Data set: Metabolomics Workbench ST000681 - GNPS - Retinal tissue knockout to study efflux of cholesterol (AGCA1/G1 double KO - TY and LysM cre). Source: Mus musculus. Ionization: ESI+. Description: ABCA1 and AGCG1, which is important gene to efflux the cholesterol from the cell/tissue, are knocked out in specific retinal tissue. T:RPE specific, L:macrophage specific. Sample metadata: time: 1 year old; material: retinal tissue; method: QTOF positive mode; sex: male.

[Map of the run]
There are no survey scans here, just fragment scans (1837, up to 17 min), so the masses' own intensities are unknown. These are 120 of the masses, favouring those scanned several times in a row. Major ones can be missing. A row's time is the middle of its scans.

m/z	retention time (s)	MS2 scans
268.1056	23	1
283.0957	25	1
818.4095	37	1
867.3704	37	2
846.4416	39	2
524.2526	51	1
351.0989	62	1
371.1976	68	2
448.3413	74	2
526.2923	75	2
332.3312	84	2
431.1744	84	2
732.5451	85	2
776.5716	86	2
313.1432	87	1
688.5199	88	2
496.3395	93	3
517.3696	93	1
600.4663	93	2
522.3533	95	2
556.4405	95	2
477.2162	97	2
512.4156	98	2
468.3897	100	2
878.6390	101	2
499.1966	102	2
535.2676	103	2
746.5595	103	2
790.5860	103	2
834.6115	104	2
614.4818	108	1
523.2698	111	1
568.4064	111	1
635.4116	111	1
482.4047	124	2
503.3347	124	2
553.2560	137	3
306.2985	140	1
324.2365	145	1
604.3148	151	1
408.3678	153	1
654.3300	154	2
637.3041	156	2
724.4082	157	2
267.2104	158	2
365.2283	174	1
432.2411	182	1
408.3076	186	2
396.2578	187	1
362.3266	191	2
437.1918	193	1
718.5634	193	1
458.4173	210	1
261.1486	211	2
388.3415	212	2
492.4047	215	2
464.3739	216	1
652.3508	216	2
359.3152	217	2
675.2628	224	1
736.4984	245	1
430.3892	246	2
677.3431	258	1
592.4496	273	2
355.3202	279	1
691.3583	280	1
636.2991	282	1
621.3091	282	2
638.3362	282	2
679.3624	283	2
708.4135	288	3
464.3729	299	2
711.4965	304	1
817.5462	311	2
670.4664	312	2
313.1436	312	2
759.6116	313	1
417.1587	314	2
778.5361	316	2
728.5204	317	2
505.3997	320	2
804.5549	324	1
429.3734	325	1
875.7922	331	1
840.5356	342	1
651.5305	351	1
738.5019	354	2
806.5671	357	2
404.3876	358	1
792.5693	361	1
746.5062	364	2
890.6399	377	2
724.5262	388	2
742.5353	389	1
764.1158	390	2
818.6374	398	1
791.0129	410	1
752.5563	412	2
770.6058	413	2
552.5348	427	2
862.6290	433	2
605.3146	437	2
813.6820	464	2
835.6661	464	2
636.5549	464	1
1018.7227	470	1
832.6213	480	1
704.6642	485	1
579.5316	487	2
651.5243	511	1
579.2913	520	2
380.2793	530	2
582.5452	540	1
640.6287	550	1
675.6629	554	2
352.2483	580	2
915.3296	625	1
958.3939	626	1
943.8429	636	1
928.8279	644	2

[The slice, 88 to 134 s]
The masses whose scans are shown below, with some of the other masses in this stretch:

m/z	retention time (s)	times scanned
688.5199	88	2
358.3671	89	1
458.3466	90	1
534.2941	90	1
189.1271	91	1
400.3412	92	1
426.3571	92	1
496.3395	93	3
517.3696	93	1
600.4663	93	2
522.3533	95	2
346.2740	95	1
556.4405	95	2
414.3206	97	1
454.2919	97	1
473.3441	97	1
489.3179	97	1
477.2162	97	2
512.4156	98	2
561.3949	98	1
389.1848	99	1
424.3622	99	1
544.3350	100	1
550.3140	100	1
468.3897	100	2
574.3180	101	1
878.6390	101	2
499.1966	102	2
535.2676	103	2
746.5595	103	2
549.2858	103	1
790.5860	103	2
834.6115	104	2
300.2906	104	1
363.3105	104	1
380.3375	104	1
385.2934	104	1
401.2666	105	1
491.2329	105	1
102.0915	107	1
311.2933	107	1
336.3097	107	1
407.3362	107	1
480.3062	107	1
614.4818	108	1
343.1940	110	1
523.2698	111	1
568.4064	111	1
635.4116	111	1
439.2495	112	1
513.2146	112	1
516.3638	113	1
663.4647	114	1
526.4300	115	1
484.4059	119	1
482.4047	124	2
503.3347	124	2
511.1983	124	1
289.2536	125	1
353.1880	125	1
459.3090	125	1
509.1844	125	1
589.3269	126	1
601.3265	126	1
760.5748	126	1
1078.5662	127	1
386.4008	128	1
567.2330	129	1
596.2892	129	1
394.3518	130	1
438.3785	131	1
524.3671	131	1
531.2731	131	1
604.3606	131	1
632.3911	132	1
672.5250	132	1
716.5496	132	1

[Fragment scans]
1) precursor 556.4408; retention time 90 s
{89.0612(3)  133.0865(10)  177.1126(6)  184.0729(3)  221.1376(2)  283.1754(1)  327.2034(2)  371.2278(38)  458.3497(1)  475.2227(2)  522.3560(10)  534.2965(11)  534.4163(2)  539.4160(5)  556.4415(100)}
Tentatively Octaethylene glycol monododecyl ether, CCCCCCCCCCCCOCCOCCOCCOCCOCCOCCOCCOCCO or a related isomer (C28H58O9, [M+NH4]+). (p = 0.68).
Peak formulas, by exact mass:
  133.0865: C6H13O3+
  177.1126: C8H17O4+
  221.1376: C10H21O5+
  327.2034: C14H31O8+
  371.2278: C16H35O9+
  539.4160: C28H59O9+ (NH3 lost)
  556.4415: C28H62NO9+ (precursor)

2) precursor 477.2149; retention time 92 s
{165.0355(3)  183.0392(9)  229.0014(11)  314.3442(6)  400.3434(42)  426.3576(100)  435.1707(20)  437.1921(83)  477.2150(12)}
Ion formula probably C22H39O7P2+. A better scan would help confirm this. Much of the strong signal is not assigned to this ion.

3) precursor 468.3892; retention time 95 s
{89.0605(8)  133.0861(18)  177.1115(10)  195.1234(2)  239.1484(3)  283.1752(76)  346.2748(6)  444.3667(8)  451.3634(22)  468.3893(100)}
C24H54NO7+; most likely C24H50O7 as [M+NH4]+. No structure assigned. (p = 0.98). Class: Organooxygen compounds.
Ranked candidates for C24H50O7 [M+NH4]+:
  Hexaethylene glycol monododecyl ether, CCCCCCCCCCCCOCCOCCOCCOCCOCCOCCO, p=0.45
  CCCCCCCCCCC(C)OCCOCCOCCOCCOCCOCCO (in silico), p=0.04
  CCCCCCCC(CCCC)OCCOCCOCCOCCOCCOCCO, p=0.03
  not listed, p=0.48
Peak formulas, by exact mass:
  283.1752: C12H27O7+
  451.3634: C24H51O7+ (NH3 lost)
  468.3893: C24H54NO7+ (precursor)

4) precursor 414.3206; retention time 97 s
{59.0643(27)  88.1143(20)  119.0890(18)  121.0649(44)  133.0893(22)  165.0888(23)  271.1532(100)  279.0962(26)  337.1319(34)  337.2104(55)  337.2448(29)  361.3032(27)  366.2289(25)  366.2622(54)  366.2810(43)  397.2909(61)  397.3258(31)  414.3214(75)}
Not annotated.

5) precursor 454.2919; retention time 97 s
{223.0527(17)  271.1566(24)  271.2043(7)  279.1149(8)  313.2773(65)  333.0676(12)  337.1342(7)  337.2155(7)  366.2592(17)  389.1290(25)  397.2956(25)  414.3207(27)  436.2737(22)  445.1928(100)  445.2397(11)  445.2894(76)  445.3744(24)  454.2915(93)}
[M+H]+ of LPE 16:0, C21H44NO7P (rule-based lipid annotation).
Peak formulas, by exact mass:
  223.0527: C11H12O3P+
  271.2043: C19H27O+
  337.2155: C16H34O5P+
  454.2915: C21H45NO7P+ (precursor)

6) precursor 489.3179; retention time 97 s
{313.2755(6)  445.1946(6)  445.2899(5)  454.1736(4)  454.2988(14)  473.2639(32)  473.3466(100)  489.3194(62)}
Appears at about the same time as scan 3, and the two masses fit one molecule, C24H50O7, as [M+NH4]+ there and [M+K]+ here. Going by this scan only: Ion formula probably C29H45O6+. Possibly formed in the source. Much of the strong signal is not assigned to this ion.

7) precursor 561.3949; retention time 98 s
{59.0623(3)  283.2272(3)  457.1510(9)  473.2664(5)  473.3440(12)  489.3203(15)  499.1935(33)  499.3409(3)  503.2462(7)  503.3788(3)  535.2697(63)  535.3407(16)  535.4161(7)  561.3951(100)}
Appears at about the same time as scan 1, and the two masses fit one molecule, C28H58O9, as [M+NH4]+ there and [M+Na]+ here. So this ion is probably C28H58NaO9+.

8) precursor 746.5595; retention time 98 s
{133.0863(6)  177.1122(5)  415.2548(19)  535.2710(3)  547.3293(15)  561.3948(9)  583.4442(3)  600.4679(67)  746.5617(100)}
C37H80NO13+; most likely C37H76O13 as [M+NH4]+. No structure assigned.

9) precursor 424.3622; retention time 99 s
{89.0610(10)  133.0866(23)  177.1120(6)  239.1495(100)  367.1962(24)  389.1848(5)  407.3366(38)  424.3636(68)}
[M+NH4]+ of C22H46O6; probably Laureth-5, CCCCCCCCCCCCOCCOCCOCCOCCOCCO or a near isomer. (p = 0.77). Class: Organooxygen compounds.
Peak formulas, by exact mass:
  239.1495: C10H23O6+
  407.3366: C22H47O6+ (NH3 lost)
  424.3636: C22H50NO6+ (precursor)

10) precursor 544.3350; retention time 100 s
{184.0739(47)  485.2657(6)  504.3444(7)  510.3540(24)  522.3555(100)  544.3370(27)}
The ion is C26H52NNaO7P+. Much of the strong signal is not assigned to this ion.

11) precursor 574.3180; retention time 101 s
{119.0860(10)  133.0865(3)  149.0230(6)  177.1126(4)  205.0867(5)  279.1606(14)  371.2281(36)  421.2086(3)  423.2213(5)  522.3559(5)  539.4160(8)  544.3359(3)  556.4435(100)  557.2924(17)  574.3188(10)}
Neutral losses: NH3 to 557.2924. Small ions: 119.0860 C9H11+.

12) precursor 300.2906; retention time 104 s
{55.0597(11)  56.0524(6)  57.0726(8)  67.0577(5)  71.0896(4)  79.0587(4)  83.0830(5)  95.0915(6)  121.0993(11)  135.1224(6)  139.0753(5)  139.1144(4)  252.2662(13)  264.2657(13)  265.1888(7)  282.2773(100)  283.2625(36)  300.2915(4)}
The ion is C18H38NO2+.

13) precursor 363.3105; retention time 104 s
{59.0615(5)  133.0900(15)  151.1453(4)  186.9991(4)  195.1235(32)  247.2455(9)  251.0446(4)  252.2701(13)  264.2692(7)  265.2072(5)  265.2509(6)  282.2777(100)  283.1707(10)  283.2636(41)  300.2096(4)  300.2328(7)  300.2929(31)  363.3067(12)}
The ion is C20H43O5+. A better scan would help confirm this.

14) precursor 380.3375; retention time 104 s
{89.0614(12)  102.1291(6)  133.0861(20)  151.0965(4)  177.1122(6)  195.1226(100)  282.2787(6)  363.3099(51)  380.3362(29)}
[M+NH4]+ of C20H42O5; probably 3,6,9,12-Tetraoxatetracosan-1-ol, CCCCCCCCCCCCOCCOCCOCCOCCO or a near isomer. (p = 0.79).
Peak formulas, by exact mass:
  151.0965: C6H15O4+
  195.1226: C8H19O5+
  282.2787: C18H36NO+
  363.3099: C20H43O5+ (NH3 lost)
  380.3362: C20H46NO5+ (precursor)

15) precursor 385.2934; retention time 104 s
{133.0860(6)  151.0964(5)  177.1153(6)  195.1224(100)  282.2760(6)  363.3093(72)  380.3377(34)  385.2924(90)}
Comes out with scan 14, and the two masses fit one molecule, C20H42O5, as [M+NH4]+ there and [M+Na]+ here. [M+Na]+ of C20H42O5; probably 3,6,9,12-Tetraoxatetracosan-1-ol, CCCCCCCCCCCCOCCOCCOCCOCCO or a near isomer.

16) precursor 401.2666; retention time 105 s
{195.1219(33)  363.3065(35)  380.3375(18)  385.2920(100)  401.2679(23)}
Elutes with scan 14, and together they fit one molecule, C20H42O5, as [M+NH4]+ there and [M+K]+ here. That would make the ion C20H42KO5+.

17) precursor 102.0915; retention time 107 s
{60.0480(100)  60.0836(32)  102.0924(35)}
Ion formula probably C5H12NO+. Much of the strong signal is not assigned to this ion.

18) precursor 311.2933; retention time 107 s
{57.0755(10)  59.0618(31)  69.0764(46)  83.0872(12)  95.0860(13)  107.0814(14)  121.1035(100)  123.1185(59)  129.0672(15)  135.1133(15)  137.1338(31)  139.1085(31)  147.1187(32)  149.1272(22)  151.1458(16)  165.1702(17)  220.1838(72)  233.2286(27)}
Ion formula probably C20H39O2+. Much of the strong signal is not assigned to this ion.

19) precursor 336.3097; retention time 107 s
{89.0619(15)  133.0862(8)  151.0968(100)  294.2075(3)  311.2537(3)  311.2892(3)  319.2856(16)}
Tentatively Triethylene Glycol Monododecyl Ether, CCCCCCCCCCCCOCCOCCOCCO or a related isomer (C18H38O4, [M+NH4]+). A better scan would help confirm this. (p = 0.67).
Peak formulas, by exact mass:
  151.0968: C6H15O4+
  319.2856: C18H39O4+ (NH3 lost)

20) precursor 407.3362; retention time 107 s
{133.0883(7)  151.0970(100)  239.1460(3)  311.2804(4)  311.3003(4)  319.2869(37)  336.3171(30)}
C22H47O6+; most likely C22H46O6 as [M+H]+. No structure assigned. A better scan would help confirm this. (p = 0.82).
Peak formulas, by exact mass:
  151.0970: C6H15O4+
  319.2869: C18H39O4+ (C4H8O2 lost)

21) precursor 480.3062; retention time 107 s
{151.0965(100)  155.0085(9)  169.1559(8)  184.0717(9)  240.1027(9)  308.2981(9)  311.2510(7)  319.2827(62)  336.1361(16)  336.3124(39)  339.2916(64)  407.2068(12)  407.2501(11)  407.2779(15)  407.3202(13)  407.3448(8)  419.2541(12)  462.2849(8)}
Ion formula probably C23H47NO7P+. (p = 0.82). Class: Glycerophospholipids.
Peak formulas, by exact mass:
  151.0965: C6H15O4+
  319.2827: C18H39O4+
  339.2916: C21H39O3+
  419.2541: C21H40O6P+ (C2H7NO lost)

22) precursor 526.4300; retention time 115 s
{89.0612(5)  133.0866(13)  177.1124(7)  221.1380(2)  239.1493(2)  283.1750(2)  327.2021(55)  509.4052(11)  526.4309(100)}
C27H60NO8+; most likely C27H56O8 as [M+NH4]+. No structure assigned. (p = 0.92).
Peak formulas, by exact mass:
  283.1750: C12H27O7+
  327.2021: C14H31O8+
  509.4052: C27H57O8+ (NH3 lost)
  526.4309: C27H60NO8+ (precursor)

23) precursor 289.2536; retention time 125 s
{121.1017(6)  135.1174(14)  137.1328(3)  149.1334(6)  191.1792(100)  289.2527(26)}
The ion is C20H33O+. (p = 1.00).
Peak formulas, by exact mass:
  121.1017: C9H13+
  135.1174: C10H15+
  149.1334: C11H17+
  191.1792: C14H23+ (C6H10O lost)
  289.2527: C20H33O+ (precursor)

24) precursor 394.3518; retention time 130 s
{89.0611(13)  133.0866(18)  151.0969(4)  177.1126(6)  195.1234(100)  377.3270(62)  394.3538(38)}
C21H48NO5+; most likely C21H44O5 as [M+NH4]+. No structure assigned. (p = 0.95). Class: Organooxygen compounds.
Ranked candidates for C21H44O5 [M+NH4]+:
  2-[2-[2-(2-tridecoxyethoxy)ethoxy]ethoxy]ethanol, CCCCCCCCCCCCCOCCOCCOCCOCCO, p=0.26
  2-[2-[2-[2-(11-methyldodecoxy)ethoxy]ethoxy]ethoxy]ethanol, CC(C)CCCCCCCCCCOCCOCCOCCOCCO, p=0.03
  not listed, p=0.71
Peak formulas, by exact mass:
  151.0969: C6H15O4+
  195.1234: C8H19O5+
  377.3270: C21H45O5+ (NH3 lost)
  394.3538: C21H48NO5+ (precursor)

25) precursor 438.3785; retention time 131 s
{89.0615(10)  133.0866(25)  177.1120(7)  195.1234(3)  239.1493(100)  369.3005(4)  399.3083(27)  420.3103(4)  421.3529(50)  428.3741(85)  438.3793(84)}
C23H52NO6+; most likely C23H48O6 as [M+NH4]+. No structure assigned. (p = 0.94). Class: Organooxygen compounds.
Ranked candidates for C23H48O6 [M+NH4]+:
  2-[2-[2-[2-(2-tridecoxyethoxy)ethoxy]ethoxy]ethoxy]ethanol, CCCCCCCCCCCCCOCCOCCOCCOCCOCCO, p=0.40
  not listed, p=0.60
Peak formulas, by exact mass:
  239.1493: C10H23O6+
  421.3529: C23H49O6+ (NH3 lost)
  438.3793: C23H52NO6+ (precursor)

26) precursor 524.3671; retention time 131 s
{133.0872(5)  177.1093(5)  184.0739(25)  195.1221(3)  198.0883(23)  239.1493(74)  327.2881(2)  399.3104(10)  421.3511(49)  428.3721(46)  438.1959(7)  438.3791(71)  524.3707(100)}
Level 3: LPC 18:0 | C26H54NO7P | [M+H]+.
Peak formulas, by exact mass:
  184.0739: C5H15NO4P+
  198.0883: C6H17NO4P+
  428.3721: C25H50NO4+ (CH5O3P lost)
  524.3707: C26H55NO7P+ (precursor)

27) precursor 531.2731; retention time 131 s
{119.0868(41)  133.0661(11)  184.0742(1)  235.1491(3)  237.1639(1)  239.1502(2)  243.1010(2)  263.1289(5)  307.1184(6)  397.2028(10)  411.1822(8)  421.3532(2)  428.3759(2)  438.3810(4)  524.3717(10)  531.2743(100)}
Ion formula probably C33H39O6+. Another ion of the same compound would help confirm this. (p = 0.83).
Peak formulas, by exact mass:
  119.0868: C9H11+
  133.0661: C9H9O+
  235.1491: C18H19+
  239.1502: C10H23O6+
  243.1010: C15H15O3+
  263.1289: C15H19O4+
  307.1184: C16H19O6+
  397.2028: C24H29O5+
  411.1822: C24H27O6+
  531.2743: C33H39O6+ (precursor)

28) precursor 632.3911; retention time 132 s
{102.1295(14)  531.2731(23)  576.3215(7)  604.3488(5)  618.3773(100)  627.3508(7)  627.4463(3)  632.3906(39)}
Formula candidates: C39H54NO6+ 0.09.

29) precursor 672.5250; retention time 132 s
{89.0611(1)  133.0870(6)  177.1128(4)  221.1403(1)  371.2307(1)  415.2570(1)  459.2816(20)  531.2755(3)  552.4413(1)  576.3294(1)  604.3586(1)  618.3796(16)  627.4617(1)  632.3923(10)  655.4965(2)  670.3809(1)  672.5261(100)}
C34H74NO11+; most likely C34H70O11 as [M+NH4]+. No structure assigned. (p = 0.74).
Ranked candidates for C34H70O11 [M+NH4]+:
  CCCCCCCCCCCCCCOCCOCCOCCOCCOCCOCCOCCOCCOCCOCCO, p=0.12
  CCCCCCCCCCCCC(C)OCCOCCOCCOCCOCCOCCOCCOCCOCCOCCO (in silico), p=0.05
  not listed, p=0.83
Peak formulas, by exact mass:
  89.0611: C4H9O2+
  133.0870: C6H13O3+
  177.1128: C8H17O4+
  221.1403: C10H21O5+
  415.2570: C18H39O10+
  459.2816: C20H43O11+
  655.4965: C34H71O11+ (NH3 lost)
  672.5261: C34H74NO11+ (precursor)

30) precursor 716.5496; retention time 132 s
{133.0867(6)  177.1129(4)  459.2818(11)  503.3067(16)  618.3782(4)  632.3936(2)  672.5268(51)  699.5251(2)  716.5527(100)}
Ion formula probably C36H78NO12+.

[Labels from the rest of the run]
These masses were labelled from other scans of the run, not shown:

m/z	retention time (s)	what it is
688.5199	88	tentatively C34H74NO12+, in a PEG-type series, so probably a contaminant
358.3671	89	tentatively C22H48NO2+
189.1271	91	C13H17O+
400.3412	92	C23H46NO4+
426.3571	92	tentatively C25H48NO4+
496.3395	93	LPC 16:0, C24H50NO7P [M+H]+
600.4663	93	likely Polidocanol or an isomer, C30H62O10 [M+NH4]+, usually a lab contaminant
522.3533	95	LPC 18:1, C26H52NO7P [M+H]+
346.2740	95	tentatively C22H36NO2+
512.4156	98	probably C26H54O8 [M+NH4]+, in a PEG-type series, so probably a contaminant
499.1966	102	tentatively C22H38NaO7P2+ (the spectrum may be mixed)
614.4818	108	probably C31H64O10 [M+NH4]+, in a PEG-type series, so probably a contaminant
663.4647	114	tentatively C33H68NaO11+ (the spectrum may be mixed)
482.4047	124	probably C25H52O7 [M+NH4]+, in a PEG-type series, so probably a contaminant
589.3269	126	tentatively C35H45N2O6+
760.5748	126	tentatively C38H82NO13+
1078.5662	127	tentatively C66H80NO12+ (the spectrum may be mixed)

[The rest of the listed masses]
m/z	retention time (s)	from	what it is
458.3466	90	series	likely a PEG-type polymer or detergent, one of a series with steps of C2H4O
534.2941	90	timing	probably [M+K]+ of the molecule that gives 496.3395 (LPC 16:0)
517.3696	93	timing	probably [M+Na]+ of the molecule that gives 512.4156 (C26H54O8), in a PEG-type series, so probably a contaminant
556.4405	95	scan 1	tentatively Octaethylene glycol monododecyl ether or an isomer, C28H58O9 [M+NH4]+, usually a lab contaminant
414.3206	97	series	likely a PEG-type polymer or detergent, one of a series with steps of C2H4O
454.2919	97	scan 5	LPE 16:0, C21H44NO7P [M+H]+
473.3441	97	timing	probably [M+Na]+ of the molecule that gives 468.3897 (C24H50O7), in a PEG-type series, so probably a contaminant
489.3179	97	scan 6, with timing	tentatively C29H45O6+ (the spectrum may be mixed), though it may just be [M+K]+ of the molecule that gives 468.3897 (C24H50O7)
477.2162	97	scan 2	tentatively C22H39O7P2+ (the spectrum may be mixed)
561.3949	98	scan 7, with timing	probably [M+Na]+ of the molecule that gives 556.4405 (tentatively Octaethylene glycol monododecyl ether or an isomer), usually a lab contaminant
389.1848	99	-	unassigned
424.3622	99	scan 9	likely Laureth-5 or an isomer, C22H46O6 [M+NH4]+, usually a lab contaminant
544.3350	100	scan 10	probably C26H52NNaO7P+ (the spectrum may be mixed)
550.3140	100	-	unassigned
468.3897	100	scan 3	probably C24H50O7 [M+NH4]+, in a PEG-type series, so probably a contaminant
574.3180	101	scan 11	unassigned
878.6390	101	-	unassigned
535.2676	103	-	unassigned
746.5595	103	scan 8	probably C37H76O13 [M+NH4]+
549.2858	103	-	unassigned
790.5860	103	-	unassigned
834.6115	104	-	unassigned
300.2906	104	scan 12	probably C18H38NO2+
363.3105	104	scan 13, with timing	probably [M+H]+ of the molecule that gives 380.3375 (likely 3,6,9,12-Tetraoxatetracosan-1-ol or an isomer), usually a lab contaminant
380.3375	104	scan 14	likely 3,6,9,12-Tetraoxatetracosan-1-ol or an isomer, C20H42O5 [M+NH4]+, usually a lab contaminant
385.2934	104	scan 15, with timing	probably [M+Na]+ of the molecule that gives 380.3375 (likely 3,6,9,12-Tetraoxatetracosan-1-ol or an isomer), usually a lab contaminant
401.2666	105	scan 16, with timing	probably [M+K]+ of the molecule that gives 380.3375 (likely 3,6,9,12-Tetraoxatetracosan-1-ol or an isomer), usually a lab contaminant
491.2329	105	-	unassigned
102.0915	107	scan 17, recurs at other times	tentatively C5H12NO+ (the spectrum may be mixed) (perhaps background, or a peak's tail)
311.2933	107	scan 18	tentatively C20H39O2+ (the spectrum may be mixed)
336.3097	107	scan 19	tentatively Triethylene Glycol Monododecyl Ether or an isomer, C18H38O4 [M+NH4]+, usually a lab contaminant
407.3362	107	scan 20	probably C22H46O6 [M+H]+
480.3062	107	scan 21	tentatively C23H47NO7P+
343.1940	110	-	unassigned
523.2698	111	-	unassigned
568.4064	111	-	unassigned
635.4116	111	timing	probably [M+K]+ of the molecule that gives 614.4818 (C31H64O10), in a PEG-type series, so probably a contaminant
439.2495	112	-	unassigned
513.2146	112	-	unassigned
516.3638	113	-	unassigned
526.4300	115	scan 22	probably C27H56O8 [M+NH4]+, in a PEG-type series, so probably a contaminant
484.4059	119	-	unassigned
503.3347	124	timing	probably [M+K]+ of the molecule that gives 482.4047 (C25H52O7), in a PEG-type series, so probably a contaminant
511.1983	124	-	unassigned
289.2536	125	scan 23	C20H33O+
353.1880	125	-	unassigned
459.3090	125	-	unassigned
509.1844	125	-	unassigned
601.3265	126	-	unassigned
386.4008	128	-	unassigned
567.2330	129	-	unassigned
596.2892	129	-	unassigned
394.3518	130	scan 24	probably C21H44O5 [M+NH4]+, in a PEG-type series, so probably a contaminant
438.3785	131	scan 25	probably C23H48O6 [M+NH4]+, in a PEG-type series, so probably a contaminant
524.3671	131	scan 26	LPC 18:0, C26H54NO7P [M+H]+
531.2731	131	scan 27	tentatively C33H39O6+
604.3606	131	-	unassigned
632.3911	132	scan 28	unassigned
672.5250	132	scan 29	probably C34H70O11 [M+NH4]+
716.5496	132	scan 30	tentatively C36H78NO12+

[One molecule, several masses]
- At 93 s, 2 masses probably come from one molecule, LPC 16:0 (C24H50NO7P): 496.3395 [M+H]+ and 534.2941 [M+K]+.
- At 95 s, 2 masses probably come from one molecule, tentatively Octaethylene glycol monododecyl ether or an isomer (C28H58O9), usually a lab contaminant: 556.4405 [M+NH4]+ and 561.3949 [M+Na]+.
- At 98 s, 2 masses probably come from one molecule, C26H54O8, in a PEG-type series, so probably a contaminant: 512.4156 [M+NH4]+ and 517.3696 [M+Na]+.
- At 100 s, 2 masses probably come from one molecule, C24H50O7, in a PEG-type series, so probably a contaminant: 468.3897 [M+NH4]+ and 473.3441 [M+Na]+.
- At 104 s, 4 masses probably come from one molecule, likely 3,6,9,12-Tetraoxatetracosan-1-ol or an isomer (C20H42O5), usually a lab contaminant: 380.3375 [M+NH4]+, 363.3105 [M+H]+, 385.2934 [M+Na]+ and 401.2666 [M+K]+.
- At 108 s, 2 masses probably come from one molecule, C31H64O10, in a PEG-type series, so probably a contaminant: 614.4818 [M+NH4]+ and 635.4116 [M+K]+.
- At 124 s, 2 masses probably come from one molecule, C25H52O7, in a PEG-type series, so probably a contaminant: 482.4047 [M+NH4]+ and 503.3347 [M+K]+.